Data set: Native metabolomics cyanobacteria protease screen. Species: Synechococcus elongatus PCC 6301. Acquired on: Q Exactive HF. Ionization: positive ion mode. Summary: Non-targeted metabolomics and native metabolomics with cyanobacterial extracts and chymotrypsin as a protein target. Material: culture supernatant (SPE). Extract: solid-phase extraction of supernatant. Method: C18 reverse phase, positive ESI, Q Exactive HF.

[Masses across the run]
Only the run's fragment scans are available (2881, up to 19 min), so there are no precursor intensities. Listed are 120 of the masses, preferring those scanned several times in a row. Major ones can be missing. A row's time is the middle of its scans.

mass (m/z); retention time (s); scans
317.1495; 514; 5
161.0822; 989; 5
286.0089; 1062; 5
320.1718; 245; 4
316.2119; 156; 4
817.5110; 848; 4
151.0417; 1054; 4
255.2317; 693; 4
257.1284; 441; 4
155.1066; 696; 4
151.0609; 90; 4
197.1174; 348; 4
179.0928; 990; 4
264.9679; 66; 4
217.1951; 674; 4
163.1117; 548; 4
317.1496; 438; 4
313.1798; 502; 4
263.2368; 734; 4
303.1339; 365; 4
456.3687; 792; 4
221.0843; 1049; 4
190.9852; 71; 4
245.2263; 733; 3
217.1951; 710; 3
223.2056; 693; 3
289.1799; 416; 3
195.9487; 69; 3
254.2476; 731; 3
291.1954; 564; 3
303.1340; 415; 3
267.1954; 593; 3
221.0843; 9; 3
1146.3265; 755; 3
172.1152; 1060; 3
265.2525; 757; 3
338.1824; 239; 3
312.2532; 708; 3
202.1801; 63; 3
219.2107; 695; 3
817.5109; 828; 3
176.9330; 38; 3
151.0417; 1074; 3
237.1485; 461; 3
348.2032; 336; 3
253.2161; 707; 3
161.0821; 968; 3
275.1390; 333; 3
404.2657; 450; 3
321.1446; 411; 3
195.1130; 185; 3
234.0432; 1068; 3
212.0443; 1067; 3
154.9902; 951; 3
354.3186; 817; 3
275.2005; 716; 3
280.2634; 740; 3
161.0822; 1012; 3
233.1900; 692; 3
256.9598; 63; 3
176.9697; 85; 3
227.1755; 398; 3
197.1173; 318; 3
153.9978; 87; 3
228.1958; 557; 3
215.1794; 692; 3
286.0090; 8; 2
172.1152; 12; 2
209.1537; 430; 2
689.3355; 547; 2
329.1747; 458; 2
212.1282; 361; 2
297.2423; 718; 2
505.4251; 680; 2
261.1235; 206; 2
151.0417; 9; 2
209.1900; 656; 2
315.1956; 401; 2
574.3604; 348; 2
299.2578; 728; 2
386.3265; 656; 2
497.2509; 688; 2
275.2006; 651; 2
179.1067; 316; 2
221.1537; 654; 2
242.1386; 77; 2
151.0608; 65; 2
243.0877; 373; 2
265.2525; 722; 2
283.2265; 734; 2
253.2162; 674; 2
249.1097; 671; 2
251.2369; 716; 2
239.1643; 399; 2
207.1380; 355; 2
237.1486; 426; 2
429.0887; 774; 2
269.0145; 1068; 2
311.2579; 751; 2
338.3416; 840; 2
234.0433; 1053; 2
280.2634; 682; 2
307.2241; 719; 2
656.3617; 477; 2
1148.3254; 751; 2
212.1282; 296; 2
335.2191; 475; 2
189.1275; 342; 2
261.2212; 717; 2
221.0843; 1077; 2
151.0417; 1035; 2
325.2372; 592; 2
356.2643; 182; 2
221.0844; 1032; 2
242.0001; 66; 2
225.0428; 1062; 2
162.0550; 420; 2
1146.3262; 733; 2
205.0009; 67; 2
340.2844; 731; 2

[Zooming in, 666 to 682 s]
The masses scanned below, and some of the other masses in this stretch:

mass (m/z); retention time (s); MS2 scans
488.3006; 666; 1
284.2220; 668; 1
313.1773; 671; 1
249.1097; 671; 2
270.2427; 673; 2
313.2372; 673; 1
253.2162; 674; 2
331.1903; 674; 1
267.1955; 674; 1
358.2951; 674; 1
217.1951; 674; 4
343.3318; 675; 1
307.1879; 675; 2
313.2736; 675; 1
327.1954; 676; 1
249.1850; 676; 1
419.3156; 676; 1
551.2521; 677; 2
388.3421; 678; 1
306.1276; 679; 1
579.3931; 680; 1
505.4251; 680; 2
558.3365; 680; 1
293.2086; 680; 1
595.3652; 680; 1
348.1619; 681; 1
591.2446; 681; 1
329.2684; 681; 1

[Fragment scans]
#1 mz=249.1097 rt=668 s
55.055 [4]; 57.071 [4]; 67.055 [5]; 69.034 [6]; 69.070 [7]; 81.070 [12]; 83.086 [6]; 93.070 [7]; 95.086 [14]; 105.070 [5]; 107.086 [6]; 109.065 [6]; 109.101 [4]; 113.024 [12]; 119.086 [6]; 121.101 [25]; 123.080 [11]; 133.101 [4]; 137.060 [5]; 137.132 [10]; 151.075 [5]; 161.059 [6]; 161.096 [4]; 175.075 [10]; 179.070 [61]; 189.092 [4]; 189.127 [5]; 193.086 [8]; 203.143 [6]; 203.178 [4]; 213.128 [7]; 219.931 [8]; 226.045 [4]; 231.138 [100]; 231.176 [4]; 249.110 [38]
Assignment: Likely formula C12H18O4 ([M+Na]+, ion C12H18NaO4+). This scan alone may not settle the call. (p = 0.84).
Annotated peaks:
55.055 = C4H7+
57.071 = C4H9+
67.055 = C5H7+
69.034 = C4H5O+
69.070 = C5H9+
81.070 = C6H9+
83.086 = C6H11+
93.070 = C7H9+
95.086 = C7H11+
105.070 = C8H9+
107.086 = C8H11+
109.065 = C7H9O+
109.101 = C8H13+
113.024 = C5H5O3+
119.086 = C9H11+
121.101 = C9H13+
123.080 = C8H11O+
133.101 = C10H13+
137.060 = C8H9O2+
137.132 = C10H17+
151.075 = C9H11O2+ (loss of C3H7NaO2)
161.059 = C10H9O2+
175.075 = C11H11O2+
179.070 = C10H11O3+
193.086 = C11H13O3+
249.110 = precursor

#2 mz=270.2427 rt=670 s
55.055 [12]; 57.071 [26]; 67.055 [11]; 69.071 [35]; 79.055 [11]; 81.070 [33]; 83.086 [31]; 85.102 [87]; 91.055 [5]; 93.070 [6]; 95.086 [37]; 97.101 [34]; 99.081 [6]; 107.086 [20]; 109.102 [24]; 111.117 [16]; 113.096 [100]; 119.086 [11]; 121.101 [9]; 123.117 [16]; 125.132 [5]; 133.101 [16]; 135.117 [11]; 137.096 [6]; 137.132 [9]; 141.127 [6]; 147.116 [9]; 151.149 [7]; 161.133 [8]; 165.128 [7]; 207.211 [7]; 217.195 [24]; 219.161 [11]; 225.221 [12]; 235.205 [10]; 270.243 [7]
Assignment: Ion formula C16H32NO2+; adduct and structure open. (p = 0.99).
Annotated peaks:
55.055 = C4H7+
57.071 = C4H9+
67.055 = C5H7+
69.071 = C5H9+
79.055 = C6H7+
81.070 = C6H9+
83.086 = C6H11+
85.102 = C6H13+
91.055 = C7H7+
93.070 = C7H9+
95.086 = C7H11+
97.101 = C7H13+
99.081 = C6H11O+
107.086 = C8H11+
109.102 = C8H13+
111.117 = C8H15+
113.096 = C7H13O+
119.086 = C9H11+
121.101 = C9H13+
123.117 = C9H15+
125.132 = C9H17+
133.101 = C10H13+
135.117 = C10H15+
137.096 = C9H13O+
137.132 = C10H17+
141.127 = C9H17O+
147.116 = C11H15+
151.149 = C11H19+
207.211 = C15H27+ (loss of CH5NO2)
217.195 = C16H25+ (loss of 2 H2O + NH3)
225.221 = C15H29O+ (loss of CH3NO)
270.243 = precursor

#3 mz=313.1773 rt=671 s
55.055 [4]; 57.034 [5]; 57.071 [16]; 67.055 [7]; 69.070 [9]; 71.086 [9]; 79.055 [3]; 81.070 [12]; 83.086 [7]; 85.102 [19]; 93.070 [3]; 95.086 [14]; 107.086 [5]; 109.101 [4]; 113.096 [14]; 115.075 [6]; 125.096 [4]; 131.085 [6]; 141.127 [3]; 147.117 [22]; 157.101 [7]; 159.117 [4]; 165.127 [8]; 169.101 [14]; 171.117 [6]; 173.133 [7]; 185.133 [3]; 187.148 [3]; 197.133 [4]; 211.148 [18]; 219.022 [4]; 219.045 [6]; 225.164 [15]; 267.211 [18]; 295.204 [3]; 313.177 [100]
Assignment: Ion formula C18H26NaO3+; adduct and structure open. Another ion of the same compound would help confirm this. (p = 0.97).
Annotated peaks:
55.055 = C4H7+
57.034 = C3H5O+
57.071 = C4H9+
67.055 = C5H7+
69.070 = C5H9+
71.086 = C5H11+
79.055 = C6H7+
81.070 = C6H9+
83.086 = C6H11+
85.102 = C6H13+
93.070 = C7H9+
95.086 = C7H11+
107.086 = C8H11+
109.101 = C8H13+
113.096 = C7H13O+
115.075 = C6H11O2+
125.096 = C8H13O+
131.085 = C10H11+
141.127 = C9H17O+
147.117 = C11H15+
157.101 = C12H13+
159.117 = C12H15+
165.127 = C11H17O+
169.101 = C13H13+
171.117 = C13H15+
173.133 = C13H17+
185.133 = C14H17+
187.148 = C14H19+
197.133 = C15H17+
211.148 = C16H19+
225.164 = C17H21+
313.177 = precursor

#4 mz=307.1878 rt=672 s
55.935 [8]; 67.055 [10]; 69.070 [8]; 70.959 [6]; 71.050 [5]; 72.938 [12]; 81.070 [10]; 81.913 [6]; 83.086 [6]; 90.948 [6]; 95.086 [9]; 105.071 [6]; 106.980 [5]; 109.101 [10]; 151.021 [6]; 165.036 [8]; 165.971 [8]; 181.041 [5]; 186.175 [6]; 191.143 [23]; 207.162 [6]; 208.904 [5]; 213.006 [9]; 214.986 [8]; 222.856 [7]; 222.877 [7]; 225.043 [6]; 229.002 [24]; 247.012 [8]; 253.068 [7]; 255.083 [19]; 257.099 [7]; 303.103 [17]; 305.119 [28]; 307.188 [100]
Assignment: Low-mass fragments fit 109.101 C8H13+, 95.086 C7H11+, 81.070 C6H9+, 71.050 C4H7O+, 69.070 C5H9+, 67.055 C5H7+. Formula: undetermined. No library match.

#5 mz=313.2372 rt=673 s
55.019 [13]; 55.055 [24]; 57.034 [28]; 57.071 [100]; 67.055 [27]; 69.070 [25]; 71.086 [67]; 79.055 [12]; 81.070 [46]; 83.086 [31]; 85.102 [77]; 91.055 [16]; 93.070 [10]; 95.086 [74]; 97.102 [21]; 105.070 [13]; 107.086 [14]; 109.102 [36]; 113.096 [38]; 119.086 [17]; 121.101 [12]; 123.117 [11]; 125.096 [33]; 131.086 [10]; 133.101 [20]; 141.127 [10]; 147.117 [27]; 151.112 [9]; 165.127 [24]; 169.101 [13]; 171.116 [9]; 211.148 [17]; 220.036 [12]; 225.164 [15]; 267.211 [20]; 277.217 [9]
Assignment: Ion formula C18H33O4+; adduct and structure open. (p = 1.00).
Annotated peaks:
55.019 = C3H3O+
55.055 = C4H7+
57.034 = C3H5O+
57.071 = C4H9+
67.055 = C5H7+
69.070 = C5H9+
71.086 = C5H11+
79.055 = C6H7+
81.070 = C6H9+
83.086 = C6H11+
85.102 = C6H13+
91.055 = C7H7+
93.070 = C7H9+
95.086 = C7H11+
97.102 = C7H13+
105.070 = C8H9+
107.086 = C8H11+
109.102 = C8H13+
113.096 = C7H13O+
119.086 = C9H11+
121.101 = C9H13+
123.117 = C9H15+
125.096 = C8H13O+
131.086 = C10H11+
133.101 = C10H13+
141.127 = C9H17O+
147.117 = C11H15+
151.112 = C10H15O+
165.127 = C11H17O+
169.101 = C13H13+
171.116 = C13H15+
211.148 = C16H19+
225.164 = C17H21+
277.217 = C18H29O2+ (loss of 2 H2O)

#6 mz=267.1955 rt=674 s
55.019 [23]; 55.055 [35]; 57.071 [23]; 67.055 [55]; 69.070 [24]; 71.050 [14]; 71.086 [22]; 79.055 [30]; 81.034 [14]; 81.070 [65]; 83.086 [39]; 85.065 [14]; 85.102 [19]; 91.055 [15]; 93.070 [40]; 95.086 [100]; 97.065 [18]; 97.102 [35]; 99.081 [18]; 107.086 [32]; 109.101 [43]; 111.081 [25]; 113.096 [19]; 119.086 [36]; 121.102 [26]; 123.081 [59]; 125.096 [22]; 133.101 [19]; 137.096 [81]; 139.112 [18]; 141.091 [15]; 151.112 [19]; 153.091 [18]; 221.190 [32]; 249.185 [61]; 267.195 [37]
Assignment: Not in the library, but it fragments like FA 18:3;O offset by -28.0313 = -C2H4. Formula C16H26O3, [M+H]+. Likely change: C2H4 fewer (chain two carbons shorter). The link is tentative.
Annotated peaks:
55.019 = C3H3O+
55.055 = C4H7+
57.071 = C4H9+
67.055 = C5H7+
69.070 = C5H9+
71.050 = C4H7O+
71.086 = C5H11+
79.055 = C6H7+
81.034 = C5H5O+
81.070 = C6H9+
83.086 = C6H11+
85.065 = C5H9O+
85.102 = C6H13+
91.055 = C7H7+
93.070 = C7H9+
95.086 = C7H11+
97.065 = C6H9O+
97.102 = C7H13+
99.081 = C6H11O+
107.086 = C8H11+
109.101 = C8H13+
113.096 = C7H13O+
119.086 = C9H11+
121.102 = C9H13+
123.081 = C8H11O+
125.096 = C8H13O+
133.101 = C10H13+
137.096 = C9H13O+
151.112 = C10H15O+
249.185 = C16H25O2+ (loss of H2O)
267.195 = precursor

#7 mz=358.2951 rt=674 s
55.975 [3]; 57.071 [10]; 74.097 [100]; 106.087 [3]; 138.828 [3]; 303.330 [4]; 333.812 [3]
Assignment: Best ion formula, uncertain: C20H40NO4+. (p = 0.86).
Annotated peaks:
57.071 = C4H9+
74.097 = C4H12N+

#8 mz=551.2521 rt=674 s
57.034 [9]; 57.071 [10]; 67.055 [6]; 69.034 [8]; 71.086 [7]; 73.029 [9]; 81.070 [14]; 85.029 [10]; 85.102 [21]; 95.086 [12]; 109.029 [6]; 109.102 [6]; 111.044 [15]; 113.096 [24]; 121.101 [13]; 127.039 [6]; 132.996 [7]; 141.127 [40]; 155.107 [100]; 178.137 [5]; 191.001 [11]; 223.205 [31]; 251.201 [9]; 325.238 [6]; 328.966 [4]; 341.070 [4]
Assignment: Low-mass fragments fit 155.107 C9H15O2+, 141.127 C9H17O+, 127.039 C6H7O3+, 121.101 C9H13+, 113.096 C7H13O+, 111.044 C6H7O2+, 109.102 C8H13+, 109.029 C6H5O2+, 95.086 C7H11+, 85.102 C6H13+, 85.029 C4H5O2+, 81.070 C6H9+, 73.029 C3H5O2+, 71.086 C5H11+, 69.034 C4H5O+, 67.055 C5H7+, 57.034 C3H5O+. Formula: undetermined. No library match.

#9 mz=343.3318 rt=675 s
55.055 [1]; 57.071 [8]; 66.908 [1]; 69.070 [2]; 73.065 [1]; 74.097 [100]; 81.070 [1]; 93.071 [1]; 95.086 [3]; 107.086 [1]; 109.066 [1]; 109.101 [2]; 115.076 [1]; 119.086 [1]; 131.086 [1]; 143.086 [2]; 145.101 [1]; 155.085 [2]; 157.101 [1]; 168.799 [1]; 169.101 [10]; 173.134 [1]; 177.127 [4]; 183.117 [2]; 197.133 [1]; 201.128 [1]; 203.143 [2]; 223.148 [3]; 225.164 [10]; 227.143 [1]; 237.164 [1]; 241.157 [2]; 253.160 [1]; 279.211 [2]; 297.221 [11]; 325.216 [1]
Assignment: Ion formula C20H43N2O2+; adduct and structure open. (p = 0.97).
Annotated peaks:
57.071 = C4H9+
74.097 = C4H12N+

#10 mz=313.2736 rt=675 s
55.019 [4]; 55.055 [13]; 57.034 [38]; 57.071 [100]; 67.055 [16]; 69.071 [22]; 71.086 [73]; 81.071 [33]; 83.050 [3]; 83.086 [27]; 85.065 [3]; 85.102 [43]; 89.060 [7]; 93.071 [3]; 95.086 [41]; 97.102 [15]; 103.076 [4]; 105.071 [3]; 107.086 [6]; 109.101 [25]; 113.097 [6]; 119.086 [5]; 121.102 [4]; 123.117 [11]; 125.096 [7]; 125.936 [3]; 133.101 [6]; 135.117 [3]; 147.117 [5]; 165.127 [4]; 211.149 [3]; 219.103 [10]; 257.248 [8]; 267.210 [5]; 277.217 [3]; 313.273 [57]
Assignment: Ion formula C19H37O3+; adduct and structure open. (p = 1.00). Likely class: Glycerolipids.
Annotated peaks:
55.055 = C4H7+
57.034 = C3H5O+
57.071 = C4H9+
67.055 = C5H7+
69.071 = C5H9+
71.086 = C5H11+
81.071 = C6H9+
83.086 = C6H11+
85.102 = C6H13+
95.086 = C7H11+
97.102 = C7H13+
103.076 = C5H11O2+
107.086 = C8H11+
109.101 = C8H13+
113.097 = C7H13O+
119.086 = C9H11+
123.117 = C9H15+
125.096 = C8H13O+
133.101 = C10H13+
147.117 = C11H15+
165.127 = C11H17O+
257.248 = C16H33O2+ (loss of C3H4O)
313.273 = precursor

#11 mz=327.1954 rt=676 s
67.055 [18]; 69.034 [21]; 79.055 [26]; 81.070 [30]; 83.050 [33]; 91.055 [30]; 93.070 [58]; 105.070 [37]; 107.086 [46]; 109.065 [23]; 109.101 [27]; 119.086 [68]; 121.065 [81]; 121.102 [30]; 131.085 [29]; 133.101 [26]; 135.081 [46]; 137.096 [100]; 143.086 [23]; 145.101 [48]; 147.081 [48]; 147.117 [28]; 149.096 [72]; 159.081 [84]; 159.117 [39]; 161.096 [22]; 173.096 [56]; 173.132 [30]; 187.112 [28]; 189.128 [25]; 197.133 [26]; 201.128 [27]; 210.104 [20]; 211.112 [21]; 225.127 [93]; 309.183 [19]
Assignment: Ion formula C21H27O3+; adduct and structure open. (p = 0.99).
Annotated peaks:
67.055 = C5H7+
69.034 = C4H5O+
79.055 = C6H7+
81.070 = C6H9+
83.050 = C5H7O+
91.055 = C7H7+
93.070 = C7H9+
105.070 = C8H9+
107.086 = C8H11+
109.065 = C7H9O+
109.101 = C8H13+
119.086 = C9H11+
121.065 = C8H9O+
121.102 = C9H13+
131.085 = C10H11+
133.101 = C10H13+
135.081 = C9H11O+
137.096 = C9H13O+
143.086 = C11H11+
145.101 = C11H13+
147.081 = C10H11O+
147.117 = C11H15+
149.096 = C10H13O+
159.081 = C11H11O+
159.117 = C12H15+
161.096 = C11H13O+
173.096 = C12H13O+
173.132 = C13H17+
187.112 = C13H15O+
189.128 = C13H17O+
197.133 = C15H17+
201.128 = C14H17O+
210.104 = C15H14O+•
211.112 = C15H15O+
225.127 = C16H17O+

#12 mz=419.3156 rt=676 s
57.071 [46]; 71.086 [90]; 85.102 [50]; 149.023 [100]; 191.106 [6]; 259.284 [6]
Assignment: Low-mass fragments fit 85.102 C6H13+, 71.086 C5H11+. Formula: undetermined. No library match.

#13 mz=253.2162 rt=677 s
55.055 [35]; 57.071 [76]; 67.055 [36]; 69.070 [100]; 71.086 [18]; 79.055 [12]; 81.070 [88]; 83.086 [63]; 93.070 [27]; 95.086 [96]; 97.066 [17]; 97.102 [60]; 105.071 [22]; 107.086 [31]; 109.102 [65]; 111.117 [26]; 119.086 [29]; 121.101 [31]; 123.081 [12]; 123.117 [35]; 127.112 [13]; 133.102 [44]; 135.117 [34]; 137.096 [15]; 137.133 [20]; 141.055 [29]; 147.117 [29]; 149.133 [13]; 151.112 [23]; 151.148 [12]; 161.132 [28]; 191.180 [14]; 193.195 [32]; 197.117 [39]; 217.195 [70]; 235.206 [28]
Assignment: Ion formula C16H29O2+; adduct and structure open. (p = 1.00).
Annotated peaks:
55.055 = C4H7+
57.071 = C4H9+
67.055 = C5H7+
69.070 = C5H9+
71.086 = C5H11+
79.055 = C6H7+
81.070 = C6H9+
83.086 = C6H11+
93.070 = C7H9+
95.086 = C7H11+
97.066 = C6H9O+
97.102 = C7H13+
105.071 = C8H9+
107.086 = C8H11+
109.102 = C8H13+
111.117 = C8H15+
119.086 = C9H11+
121.101 = C9H13+
123.081 = C8H11O+
123.117 = C9H15+
127.112 = C8H15O+
133.102 = C10H13+
135.117 = C10H15+
137.096 = C9H13O+
137.133 = C10H17+
149.133 = C11H17+
151.112 = C10H15O+
151.148 = C11H19+
191.180 = C14H23+ (loss of C2H6O2)
193.195 = C14H25+ (loss of C2H4O2)
217.195 = C16H25+ (loss of 2 H2O)
235.206 = C16H27O+ (loss of H2O)

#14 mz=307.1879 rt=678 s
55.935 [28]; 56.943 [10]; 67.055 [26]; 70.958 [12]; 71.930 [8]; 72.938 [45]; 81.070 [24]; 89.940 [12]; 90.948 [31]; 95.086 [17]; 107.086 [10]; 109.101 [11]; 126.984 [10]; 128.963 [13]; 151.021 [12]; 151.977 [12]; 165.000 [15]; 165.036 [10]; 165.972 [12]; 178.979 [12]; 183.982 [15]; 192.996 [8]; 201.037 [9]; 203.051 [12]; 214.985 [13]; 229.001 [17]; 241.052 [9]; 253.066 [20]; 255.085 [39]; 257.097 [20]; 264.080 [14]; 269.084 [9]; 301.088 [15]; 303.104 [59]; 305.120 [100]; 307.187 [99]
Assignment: Low-mass fragments fit 109.101 C8H13+, 107.086 C8H11+, 95.086 C7H11+, 81.070 C6H9+. Formula: undetermined. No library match.

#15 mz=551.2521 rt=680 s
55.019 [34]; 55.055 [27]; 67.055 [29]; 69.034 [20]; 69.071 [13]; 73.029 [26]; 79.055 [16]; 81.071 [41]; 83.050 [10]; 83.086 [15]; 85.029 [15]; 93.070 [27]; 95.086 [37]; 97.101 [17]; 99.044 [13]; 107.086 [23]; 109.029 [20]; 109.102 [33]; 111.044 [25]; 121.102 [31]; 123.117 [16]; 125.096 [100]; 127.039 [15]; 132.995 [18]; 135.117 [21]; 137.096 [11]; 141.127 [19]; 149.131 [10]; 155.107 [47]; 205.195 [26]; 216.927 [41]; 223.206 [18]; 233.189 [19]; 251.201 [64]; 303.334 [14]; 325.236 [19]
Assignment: Low-mass fragments fit 155.107 C9H15O2+, 141.127 C9H17O+, 135.117 C10H15+, 125.096 C8H13O+, 121.102 C9H13+, 111.044 C6H7O2+, 109.102 C8H13+, 109.029 C6H5O2+, 107.086 C8H11+, 99.044 C5H7O2+, 97.101 C7H13+, 95.086 C7H11+, 93.070 C7H9+, 85.029 C4H5O2+, 83.086 C6H11+, 83.050 C5H7O+, 81.071 C6H9+, 79.055 C6H7+, 73.029 C3H5O2+, 69.071 C5H9+, 69.034 C4H5O+. Formula: undetermined. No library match.

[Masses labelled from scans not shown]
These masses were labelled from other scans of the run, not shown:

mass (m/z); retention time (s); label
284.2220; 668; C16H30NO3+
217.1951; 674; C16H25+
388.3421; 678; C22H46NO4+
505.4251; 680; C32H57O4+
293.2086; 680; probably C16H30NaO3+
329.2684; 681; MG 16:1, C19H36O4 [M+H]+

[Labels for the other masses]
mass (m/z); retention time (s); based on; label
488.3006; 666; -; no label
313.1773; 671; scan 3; probably C18H26NaO3+
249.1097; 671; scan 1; probably C12H18O4 [M+Na]+
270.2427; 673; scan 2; C16H32NO2+
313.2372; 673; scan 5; C18H33O4+
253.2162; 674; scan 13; C16H29O2+
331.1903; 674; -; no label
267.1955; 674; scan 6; probably C16H26O3 [M+H]+
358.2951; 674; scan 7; tentatively C20H40NO4+
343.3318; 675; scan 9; C20H43N2O2+
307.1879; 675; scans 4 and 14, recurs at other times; no label (perhaps background, or a peak's tail)
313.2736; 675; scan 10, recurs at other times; C19H37O3+ (perhaps background, or a peak's tail)
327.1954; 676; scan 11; C21H27O3+
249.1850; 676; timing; probably [M+H-H2O]+ of the molecule that gives 267.1955 (C16H26O3)
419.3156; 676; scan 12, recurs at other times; no label (perhaps background, or a peak's tail)
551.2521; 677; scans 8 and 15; no label
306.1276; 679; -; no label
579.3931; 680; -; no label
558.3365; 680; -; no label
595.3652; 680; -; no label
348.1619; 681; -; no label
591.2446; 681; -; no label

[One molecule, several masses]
- At 674 s, 2 masses probably come from one molecule, C16H26O3: 267.1955 [M+H]+ and 249.1850 [M+H-H2O]+.